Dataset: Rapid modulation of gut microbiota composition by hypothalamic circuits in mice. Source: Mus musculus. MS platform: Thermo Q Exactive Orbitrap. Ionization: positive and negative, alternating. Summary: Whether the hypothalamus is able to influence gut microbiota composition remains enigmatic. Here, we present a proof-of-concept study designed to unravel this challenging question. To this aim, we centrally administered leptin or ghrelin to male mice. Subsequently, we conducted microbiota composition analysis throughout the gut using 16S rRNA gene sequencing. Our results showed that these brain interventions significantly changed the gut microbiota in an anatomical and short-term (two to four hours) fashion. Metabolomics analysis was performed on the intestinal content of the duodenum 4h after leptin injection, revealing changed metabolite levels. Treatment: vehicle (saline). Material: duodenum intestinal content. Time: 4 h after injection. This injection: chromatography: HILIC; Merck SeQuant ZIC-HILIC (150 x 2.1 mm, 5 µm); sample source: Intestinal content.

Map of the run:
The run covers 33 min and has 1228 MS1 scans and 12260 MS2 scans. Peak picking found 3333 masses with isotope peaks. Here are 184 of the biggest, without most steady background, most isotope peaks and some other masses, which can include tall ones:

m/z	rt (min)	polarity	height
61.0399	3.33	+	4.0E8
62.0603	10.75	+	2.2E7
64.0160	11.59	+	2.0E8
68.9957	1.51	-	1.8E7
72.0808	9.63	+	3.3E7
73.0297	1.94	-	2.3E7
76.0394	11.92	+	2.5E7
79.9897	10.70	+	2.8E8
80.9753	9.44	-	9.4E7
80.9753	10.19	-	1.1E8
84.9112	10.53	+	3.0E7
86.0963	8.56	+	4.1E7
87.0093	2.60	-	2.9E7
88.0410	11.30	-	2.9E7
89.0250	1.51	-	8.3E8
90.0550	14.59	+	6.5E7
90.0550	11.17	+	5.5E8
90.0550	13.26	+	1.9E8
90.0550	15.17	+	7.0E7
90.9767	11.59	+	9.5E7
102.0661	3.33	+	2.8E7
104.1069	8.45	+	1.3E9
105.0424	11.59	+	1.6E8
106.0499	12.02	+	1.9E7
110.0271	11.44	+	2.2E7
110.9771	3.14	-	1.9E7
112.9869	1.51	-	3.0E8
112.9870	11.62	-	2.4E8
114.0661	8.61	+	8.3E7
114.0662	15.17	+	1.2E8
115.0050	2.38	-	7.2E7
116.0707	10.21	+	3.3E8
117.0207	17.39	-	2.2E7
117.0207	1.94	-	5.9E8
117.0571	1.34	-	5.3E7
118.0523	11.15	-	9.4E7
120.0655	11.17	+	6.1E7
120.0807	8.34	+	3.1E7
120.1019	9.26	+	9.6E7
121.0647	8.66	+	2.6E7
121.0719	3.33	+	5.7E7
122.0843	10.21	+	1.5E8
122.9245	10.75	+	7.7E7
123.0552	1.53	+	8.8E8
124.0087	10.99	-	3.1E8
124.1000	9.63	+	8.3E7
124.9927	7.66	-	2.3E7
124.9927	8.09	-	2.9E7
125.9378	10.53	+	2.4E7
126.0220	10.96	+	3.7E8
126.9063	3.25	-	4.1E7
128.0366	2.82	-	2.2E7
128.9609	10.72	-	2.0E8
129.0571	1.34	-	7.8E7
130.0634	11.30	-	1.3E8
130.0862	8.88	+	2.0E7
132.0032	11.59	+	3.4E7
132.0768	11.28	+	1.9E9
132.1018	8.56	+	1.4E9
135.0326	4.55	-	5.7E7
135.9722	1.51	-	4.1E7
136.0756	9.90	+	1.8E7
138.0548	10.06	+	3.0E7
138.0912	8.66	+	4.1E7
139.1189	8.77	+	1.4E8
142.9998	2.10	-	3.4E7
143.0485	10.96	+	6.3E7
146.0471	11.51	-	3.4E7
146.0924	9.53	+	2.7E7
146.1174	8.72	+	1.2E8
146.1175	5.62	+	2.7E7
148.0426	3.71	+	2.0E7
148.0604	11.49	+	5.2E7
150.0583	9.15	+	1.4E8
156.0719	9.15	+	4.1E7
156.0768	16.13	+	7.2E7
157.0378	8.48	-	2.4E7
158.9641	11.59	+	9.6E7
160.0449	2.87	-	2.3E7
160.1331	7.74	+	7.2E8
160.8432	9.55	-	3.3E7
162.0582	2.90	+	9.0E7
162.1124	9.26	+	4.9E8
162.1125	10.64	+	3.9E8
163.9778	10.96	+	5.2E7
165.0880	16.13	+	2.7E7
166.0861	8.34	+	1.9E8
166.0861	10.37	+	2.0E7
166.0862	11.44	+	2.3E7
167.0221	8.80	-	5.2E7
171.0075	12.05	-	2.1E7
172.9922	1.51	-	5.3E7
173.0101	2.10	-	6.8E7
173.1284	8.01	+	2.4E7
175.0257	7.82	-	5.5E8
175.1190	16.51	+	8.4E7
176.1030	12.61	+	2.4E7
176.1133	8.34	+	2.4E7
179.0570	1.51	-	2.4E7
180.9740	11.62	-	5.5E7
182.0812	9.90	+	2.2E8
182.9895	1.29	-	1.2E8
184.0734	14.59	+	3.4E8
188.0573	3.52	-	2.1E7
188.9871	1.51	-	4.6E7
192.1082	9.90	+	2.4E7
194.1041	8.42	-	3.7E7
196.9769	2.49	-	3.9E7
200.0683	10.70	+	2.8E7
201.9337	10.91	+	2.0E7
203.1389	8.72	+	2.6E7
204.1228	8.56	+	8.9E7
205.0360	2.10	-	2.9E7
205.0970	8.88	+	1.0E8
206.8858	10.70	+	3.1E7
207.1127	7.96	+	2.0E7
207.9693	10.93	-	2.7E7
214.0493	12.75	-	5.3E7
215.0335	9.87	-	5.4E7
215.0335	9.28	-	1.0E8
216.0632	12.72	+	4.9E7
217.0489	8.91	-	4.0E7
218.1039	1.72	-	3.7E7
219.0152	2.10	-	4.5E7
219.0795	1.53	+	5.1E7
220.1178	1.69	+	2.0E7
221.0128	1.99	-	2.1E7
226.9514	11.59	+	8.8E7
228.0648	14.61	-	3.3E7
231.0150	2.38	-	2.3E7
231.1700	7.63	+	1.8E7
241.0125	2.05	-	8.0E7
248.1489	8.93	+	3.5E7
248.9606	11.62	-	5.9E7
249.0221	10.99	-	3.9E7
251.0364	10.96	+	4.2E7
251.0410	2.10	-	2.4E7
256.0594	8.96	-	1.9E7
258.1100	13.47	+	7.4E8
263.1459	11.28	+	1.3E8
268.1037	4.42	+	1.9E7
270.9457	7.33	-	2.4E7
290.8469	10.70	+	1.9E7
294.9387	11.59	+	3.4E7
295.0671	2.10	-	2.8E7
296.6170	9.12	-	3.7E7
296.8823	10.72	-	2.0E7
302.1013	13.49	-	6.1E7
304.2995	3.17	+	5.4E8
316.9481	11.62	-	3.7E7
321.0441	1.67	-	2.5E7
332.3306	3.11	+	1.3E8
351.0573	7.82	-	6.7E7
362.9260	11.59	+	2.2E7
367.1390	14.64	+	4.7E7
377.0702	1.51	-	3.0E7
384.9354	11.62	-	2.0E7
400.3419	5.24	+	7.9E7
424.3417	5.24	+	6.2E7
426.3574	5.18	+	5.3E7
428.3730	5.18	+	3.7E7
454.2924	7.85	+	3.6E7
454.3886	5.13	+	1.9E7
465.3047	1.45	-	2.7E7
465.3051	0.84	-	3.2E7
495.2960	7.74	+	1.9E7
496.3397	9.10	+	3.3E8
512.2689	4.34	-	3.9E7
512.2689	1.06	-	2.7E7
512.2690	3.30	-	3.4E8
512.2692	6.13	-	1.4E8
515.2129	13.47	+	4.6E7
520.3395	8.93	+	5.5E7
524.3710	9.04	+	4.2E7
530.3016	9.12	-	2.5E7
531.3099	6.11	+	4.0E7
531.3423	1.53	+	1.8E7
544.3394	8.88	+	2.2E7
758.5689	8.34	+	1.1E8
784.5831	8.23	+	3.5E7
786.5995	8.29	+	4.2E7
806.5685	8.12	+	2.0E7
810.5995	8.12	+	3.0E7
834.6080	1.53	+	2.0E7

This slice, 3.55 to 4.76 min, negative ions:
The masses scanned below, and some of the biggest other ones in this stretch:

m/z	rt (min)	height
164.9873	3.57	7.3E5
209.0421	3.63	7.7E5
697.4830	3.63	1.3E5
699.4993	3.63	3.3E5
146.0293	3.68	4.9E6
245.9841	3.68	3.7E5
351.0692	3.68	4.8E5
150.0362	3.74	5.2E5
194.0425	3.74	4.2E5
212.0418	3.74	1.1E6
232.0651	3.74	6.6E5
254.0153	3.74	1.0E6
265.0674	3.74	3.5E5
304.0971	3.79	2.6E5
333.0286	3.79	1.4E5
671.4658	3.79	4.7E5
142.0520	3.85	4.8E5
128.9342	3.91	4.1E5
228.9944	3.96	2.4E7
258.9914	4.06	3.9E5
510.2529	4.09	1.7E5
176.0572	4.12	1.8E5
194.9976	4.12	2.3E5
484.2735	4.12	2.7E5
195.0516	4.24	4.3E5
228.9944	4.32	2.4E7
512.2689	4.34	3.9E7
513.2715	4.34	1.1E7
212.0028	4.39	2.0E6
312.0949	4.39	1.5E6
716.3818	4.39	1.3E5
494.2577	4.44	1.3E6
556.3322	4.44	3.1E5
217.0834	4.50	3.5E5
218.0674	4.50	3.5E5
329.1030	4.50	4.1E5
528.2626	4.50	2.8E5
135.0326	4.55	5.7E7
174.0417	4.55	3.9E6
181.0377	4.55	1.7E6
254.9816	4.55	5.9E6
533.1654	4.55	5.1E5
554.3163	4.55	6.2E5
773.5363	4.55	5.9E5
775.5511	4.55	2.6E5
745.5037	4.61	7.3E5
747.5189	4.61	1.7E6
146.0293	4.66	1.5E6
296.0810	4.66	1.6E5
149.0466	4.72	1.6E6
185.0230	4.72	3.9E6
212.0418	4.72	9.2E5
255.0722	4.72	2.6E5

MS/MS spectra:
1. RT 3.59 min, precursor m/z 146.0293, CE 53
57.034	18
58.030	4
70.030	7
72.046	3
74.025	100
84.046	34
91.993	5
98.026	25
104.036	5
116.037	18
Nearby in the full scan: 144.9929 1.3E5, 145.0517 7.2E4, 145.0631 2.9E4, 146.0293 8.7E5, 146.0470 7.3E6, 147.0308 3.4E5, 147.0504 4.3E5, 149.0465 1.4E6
By mass alone: 84.046 C4H6NO-, 74.025 C2H4NO2-, 70.030 C3H4NO-, 57.034 C3H5O-. Commonly read as 74.025 (glycinate), though other structures fit. The spectrum may be mixed.

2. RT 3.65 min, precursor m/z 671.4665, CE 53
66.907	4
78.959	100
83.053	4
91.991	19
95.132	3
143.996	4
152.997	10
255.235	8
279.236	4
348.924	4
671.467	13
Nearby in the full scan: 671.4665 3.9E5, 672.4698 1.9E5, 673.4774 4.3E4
Ion formula probably C37H68O8P-. A better scan would help confirm this.
Peak formulas, by exact mass:
  78.959: O3P-
  671.467: C37H68O8P- (precursor)

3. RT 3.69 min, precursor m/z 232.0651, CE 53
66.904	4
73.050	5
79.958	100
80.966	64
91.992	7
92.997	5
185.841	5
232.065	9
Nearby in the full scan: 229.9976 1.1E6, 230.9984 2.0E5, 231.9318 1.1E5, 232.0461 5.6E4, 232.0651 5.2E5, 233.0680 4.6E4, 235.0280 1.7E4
Candidate ion formulas, none certain: C9H14NO4S- 0.58. If right, neutral C9H15NO4S, [M-H]-.

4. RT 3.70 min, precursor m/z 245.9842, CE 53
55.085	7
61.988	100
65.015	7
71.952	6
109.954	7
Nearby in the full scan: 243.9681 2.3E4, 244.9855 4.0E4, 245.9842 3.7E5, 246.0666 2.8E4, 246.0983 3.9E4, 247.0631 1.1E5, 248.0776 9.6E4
Candidate ion formulas, none certain: C4H9NO7PS- 0.10.

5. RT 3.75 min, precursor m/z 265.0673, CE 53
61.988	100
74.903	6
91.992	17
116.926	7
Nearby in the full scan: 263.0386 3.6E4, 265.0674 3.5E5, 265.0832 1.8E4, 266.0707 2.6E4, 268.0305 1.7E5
Ion formula probably C8H13N2O8-.

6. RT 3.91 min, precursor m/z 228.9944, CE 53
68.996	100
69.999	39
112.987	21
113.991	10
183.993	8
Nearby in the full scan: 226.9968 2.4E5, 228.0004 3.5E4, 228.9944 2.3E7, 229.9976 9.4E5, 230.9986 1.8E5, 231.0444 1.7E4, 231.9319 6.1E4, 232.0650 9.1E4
The ion is C4H3F6O4-. A better scan would help confirm this.
Peak formulas, by exact mass:
  68.996: CF3-

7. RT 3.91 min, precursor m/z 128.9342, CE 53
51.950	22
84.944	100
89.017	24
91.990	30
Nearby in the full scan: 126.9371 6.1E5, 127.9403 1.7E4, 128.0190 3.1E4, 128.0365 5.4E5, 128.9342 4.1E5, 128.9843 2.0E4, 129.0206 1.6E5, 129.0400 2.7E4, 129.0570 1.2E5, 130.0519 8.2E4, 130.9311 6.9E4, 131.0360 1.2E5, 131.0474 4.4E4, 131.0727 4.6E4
Reads as inorganic or metal-containing ion. A better scan would help confirm this.

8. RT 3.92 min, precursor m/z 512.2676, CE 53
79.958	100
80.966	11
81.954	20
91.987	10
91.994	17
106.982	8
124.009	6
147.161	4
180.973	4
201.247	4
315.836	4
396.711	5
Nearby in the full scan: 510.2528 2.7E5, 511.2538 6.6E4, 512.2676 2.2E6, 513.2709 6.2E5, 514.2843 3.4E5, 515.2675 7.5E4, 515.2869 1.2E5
Likely formula C26H43NO7S ([M-H]-, ion C26H42NO7S-). Likely class: Steroids and steroid derivatives.
Candidates for C26H43NO7S [M-H]-, with the chance of each:
  CC(C=CC(=O)NCCS(=O)(=O)O)C1CCC2C3C(O)C(O)C4CC(O)CCC4(C)C3CCC12C: 15%
  CC(CCC(=O)NCCS(=O)(=O)O)C1CCC2C3C(O)C=C4CC(O)CCC4(C)C3CC(O)C12C (in silico): 3%
  other: 82%
Peak formulas, by exact mass:
  80.966: HO3S-

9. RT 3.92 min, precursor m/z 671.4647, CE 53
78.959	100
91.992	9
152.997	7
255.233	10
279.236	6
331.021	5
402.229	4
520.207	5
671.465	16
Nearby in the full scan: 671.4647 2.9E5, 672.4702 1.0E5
A weak lead: PA 34:2, C37H69O8P, [M-H]-. A better scan would help confirm this.
Peak formulas, by exact mass:
  78.959: O3P-
  255.233: C16H31O2-
  671.465: C37H68O8P- (precursor)

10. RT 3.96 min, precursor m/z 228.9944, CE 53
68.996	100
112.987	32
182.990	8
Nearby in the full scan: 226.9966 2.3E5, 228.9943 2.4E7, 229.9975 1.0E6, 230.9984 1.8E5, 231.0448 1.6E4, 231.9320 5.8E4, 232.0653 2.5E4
Ion formula probably C4H3F6O4-.
Peak formulas, by exact mass:
  68.996: CF3-
  182.990: C3HF6O2-

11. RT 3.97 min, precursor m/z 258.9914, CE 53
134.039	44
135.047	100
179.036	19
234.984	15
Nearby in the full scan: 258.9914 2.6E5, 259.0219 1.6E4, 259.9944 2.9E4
The ion is C9H7O7S-. A better scan would help confirm this.

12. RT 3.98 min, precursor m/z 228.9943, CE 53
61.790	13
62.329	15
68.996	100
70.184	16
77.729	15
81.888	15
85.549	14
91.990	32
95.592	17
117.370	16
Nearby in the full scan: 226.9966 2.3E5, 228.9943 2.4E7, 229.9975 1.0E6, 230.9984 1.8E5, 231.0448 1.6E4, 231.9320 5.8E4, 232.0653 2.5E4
The ion is C4H3F6O4-. A better scan would help confirm this.

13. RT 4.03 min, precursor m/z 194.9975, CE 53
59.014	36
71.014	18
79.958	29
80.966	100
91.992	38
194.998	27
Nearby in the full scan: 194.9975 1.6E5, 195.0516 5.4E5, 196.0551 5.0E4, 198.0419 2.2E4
Likely formula C5H8O6S ([M-H]-, ion C5H7O6S-). The spectrum may be mixed.
Peak formulas, by exact mass:
  59.014: C2H3O2-
  71.014: C3H3O2-
  80.966: HO3S-
  194.998: C5H7O6S- (precursor)

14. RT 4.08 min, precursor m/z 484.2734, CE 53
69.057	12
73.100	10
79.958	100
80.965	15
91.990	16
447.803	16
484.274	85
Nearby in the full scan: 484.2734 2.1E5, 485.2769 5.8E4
Likely formula C25H43NO6S ([M-H]-, ion C25H42NO6S-). A better scan would help confirm this.
Candidates for C25H43NO6S [M-H]-, with the chance of each:
  CC(CCC(=O)NCS(=O)(=O)O)C1CCC2C3C(O)CC4CC(O)CCC4(C)C3CCC12C: 28%
  CC(CC(=O)NCCS(=O)(=O)O)C1CCC2C3C(O)CC4CC(O)CCC4(C)C3CCC12C: 14%
  COC(=O)CCC(C)C1CCC2C3C(NS(=O)(=O)O)CC4CC(O)CCC4(C)C3CCC12C: 3%
  CC(CC(=O)NCCS(=O)(=O)O)C1CCC2C1C(C)CC1C2C(O)CC2CC(O)CCC21C: 3%
  other: 52%
Peak formulas, by exact mass:
  80.965: HO3S-
  484.274: C25H42NO6S- (precursor)

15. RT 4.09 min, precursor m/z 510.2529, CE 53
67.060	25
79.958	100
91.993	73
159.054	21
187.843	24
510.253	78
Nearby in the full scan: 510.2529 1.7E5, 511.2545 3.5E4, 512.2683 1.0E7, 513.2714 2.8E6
Candidate ion formulas, none certain: C26H40NO7S- 0.46.

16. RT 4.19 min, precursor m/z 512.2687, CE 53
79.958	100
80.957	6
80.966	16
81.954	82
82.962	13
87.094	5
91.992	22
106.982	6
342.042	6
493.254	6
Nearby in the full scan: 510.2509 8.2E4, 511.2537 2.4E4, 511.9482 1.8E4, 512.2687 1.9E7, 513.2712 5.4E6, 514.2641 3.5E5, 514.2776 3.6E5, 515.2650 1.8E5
Likely formula C26H43NO7S ([M-H]-, ion C26H42NO7S-).

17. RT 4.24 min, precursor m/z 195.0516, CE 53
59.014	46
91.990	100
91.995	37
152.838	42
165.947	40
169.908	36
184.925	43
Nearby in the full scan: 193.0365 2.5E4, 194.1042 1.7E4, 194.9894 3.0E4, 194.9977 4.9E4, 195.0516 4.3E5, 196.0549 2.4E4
Ion formula probably C6H11O7-. A better scan would help confirm this. Some main peaks are unassigned, so the spectrum may be mixed.

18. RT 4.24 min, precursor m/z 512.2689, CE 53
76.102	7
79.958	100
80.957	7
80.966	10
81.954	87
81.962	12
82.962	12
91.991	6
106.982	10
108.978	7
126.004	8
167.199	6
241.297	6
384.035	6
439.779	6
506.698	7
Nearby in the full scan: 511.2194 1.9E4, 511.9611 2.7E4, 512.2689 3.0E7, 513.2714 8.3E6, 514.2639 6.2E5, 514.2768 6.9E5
Likely formula C26H43NO7S ([M-H]-, ion C26H42NO7S-). Some main peaks are unassigned, so the spectrum may be mixed.

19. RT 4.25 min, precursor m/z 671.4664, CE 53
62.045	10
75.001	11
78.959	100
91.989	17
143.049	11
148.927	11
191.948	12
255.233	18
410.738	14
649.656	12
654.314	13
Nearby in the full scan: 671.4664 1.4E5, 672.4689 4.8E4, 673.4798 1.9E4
Ion formula probably C37H68O8P-. A better scan would help confirm this.
Peak formulas, by exact mass:
  78.959: O3P-
  143.049: C3H12O4P-
  255.233: C16H31O2-

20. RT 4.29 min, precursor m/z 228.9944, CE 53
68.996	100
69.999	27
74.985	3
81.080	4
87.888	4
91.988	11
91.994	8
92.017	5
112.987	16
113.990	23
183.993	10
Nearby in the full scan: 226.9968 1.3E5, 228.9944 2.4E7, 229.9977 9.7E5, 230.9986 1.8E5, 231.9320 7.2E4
The ion is C4H3F6O4-. A better scan would help confirm this.
Peak formulas, by exact mass:
  68.996: CF3-

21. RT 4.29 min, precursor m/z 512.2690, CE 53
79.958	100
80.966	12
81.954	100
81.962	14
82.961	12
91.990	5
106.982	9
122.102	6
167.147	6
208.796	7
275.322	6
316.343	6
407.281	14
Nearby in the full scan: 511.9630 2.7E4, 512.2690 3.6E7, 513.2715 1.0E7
Likely formula C26H43NO7S ([M-H]-, ion C26H42NO7S-). Some main peaks are unassigned, so the spectrum may be mixed.

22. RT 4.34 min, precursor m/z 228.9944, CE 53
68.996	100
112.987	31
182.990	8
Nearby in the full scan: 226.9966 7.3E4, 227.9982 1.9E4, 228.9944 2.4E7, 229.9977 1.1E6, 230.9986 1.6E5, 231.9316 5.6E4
Ion formula probably C4H3F6O4-.
Peak formulas, by exact mass:
  68.996: CF3-
  182.990: C3HF6O2-

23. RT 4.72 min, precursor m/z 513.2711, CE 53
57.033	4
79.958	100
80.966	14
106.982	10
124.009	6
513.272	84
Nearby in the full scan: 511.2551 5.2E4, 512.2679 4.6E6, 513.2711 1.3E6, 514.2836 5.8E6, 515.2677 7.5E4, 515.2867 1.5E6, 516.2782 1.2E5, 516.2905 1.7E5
Likely formula C26H43NO7S ([M-H]-, ion C26H42NO7S-). The selected precursor is its M+1 isotope peak.

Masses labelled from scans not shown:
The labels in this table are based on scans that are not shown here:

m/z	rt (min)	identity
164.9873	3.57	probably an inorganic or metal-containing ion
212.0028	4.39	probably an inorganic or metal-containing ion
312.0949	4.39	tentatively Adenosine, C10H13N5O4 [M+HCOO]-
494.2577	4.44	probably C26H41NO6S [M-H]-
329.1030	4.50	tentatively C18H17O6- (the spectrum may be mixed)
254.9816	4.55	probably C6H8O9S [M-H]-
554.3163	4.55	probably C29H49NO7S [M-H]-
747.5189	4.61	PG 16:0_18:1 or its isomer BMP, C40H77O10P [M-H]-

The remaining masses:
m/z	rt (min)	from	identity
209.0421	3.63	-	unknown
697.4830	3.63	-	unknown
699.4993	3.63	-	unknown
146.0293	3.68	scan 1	unknown
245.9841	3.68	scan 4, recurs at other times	unknown (perhaps background, or a peak's tail)
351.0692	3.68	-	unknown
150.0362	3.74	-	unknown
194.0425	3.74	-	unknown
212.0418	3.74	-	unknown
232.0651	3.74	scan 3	unknown
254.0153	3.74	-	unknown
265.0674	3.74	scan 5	tentatively C8H13N2O8-
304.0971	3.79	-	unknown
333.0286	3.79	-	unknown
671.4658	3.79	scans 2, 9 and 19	tentatively PA 34:2, C37H69O8P [M-H]-
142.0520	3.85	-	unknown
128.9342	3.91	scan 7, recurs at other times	probably an inorganic or metal-containing ion (perhaps background, or a peak's tail)
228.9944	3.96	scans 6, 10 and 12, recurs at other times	probably C4H3F6O4- (perhaps background, or a peak's tail)
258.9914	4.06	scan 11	probably C9H7O7S-
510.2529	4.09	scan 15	unknown
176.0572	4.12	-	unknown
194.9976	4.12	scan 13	probably C5H8O6S [M-H]- (the spectrum may be mixed)
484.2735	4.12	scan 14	probably C25H43NO6S [M-H]-
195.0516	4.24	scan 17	tentatively C6H11O7- (the spectrum may be mixed)
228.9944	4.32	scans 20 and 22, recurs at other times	probably C4H3F6O4- (perhaps background, or a peak's tail)
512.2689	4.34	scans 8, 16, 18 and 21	probably C26H43NO7S [M-H]-
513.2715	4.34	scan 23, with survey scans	probably an isotope peak of 512.2689
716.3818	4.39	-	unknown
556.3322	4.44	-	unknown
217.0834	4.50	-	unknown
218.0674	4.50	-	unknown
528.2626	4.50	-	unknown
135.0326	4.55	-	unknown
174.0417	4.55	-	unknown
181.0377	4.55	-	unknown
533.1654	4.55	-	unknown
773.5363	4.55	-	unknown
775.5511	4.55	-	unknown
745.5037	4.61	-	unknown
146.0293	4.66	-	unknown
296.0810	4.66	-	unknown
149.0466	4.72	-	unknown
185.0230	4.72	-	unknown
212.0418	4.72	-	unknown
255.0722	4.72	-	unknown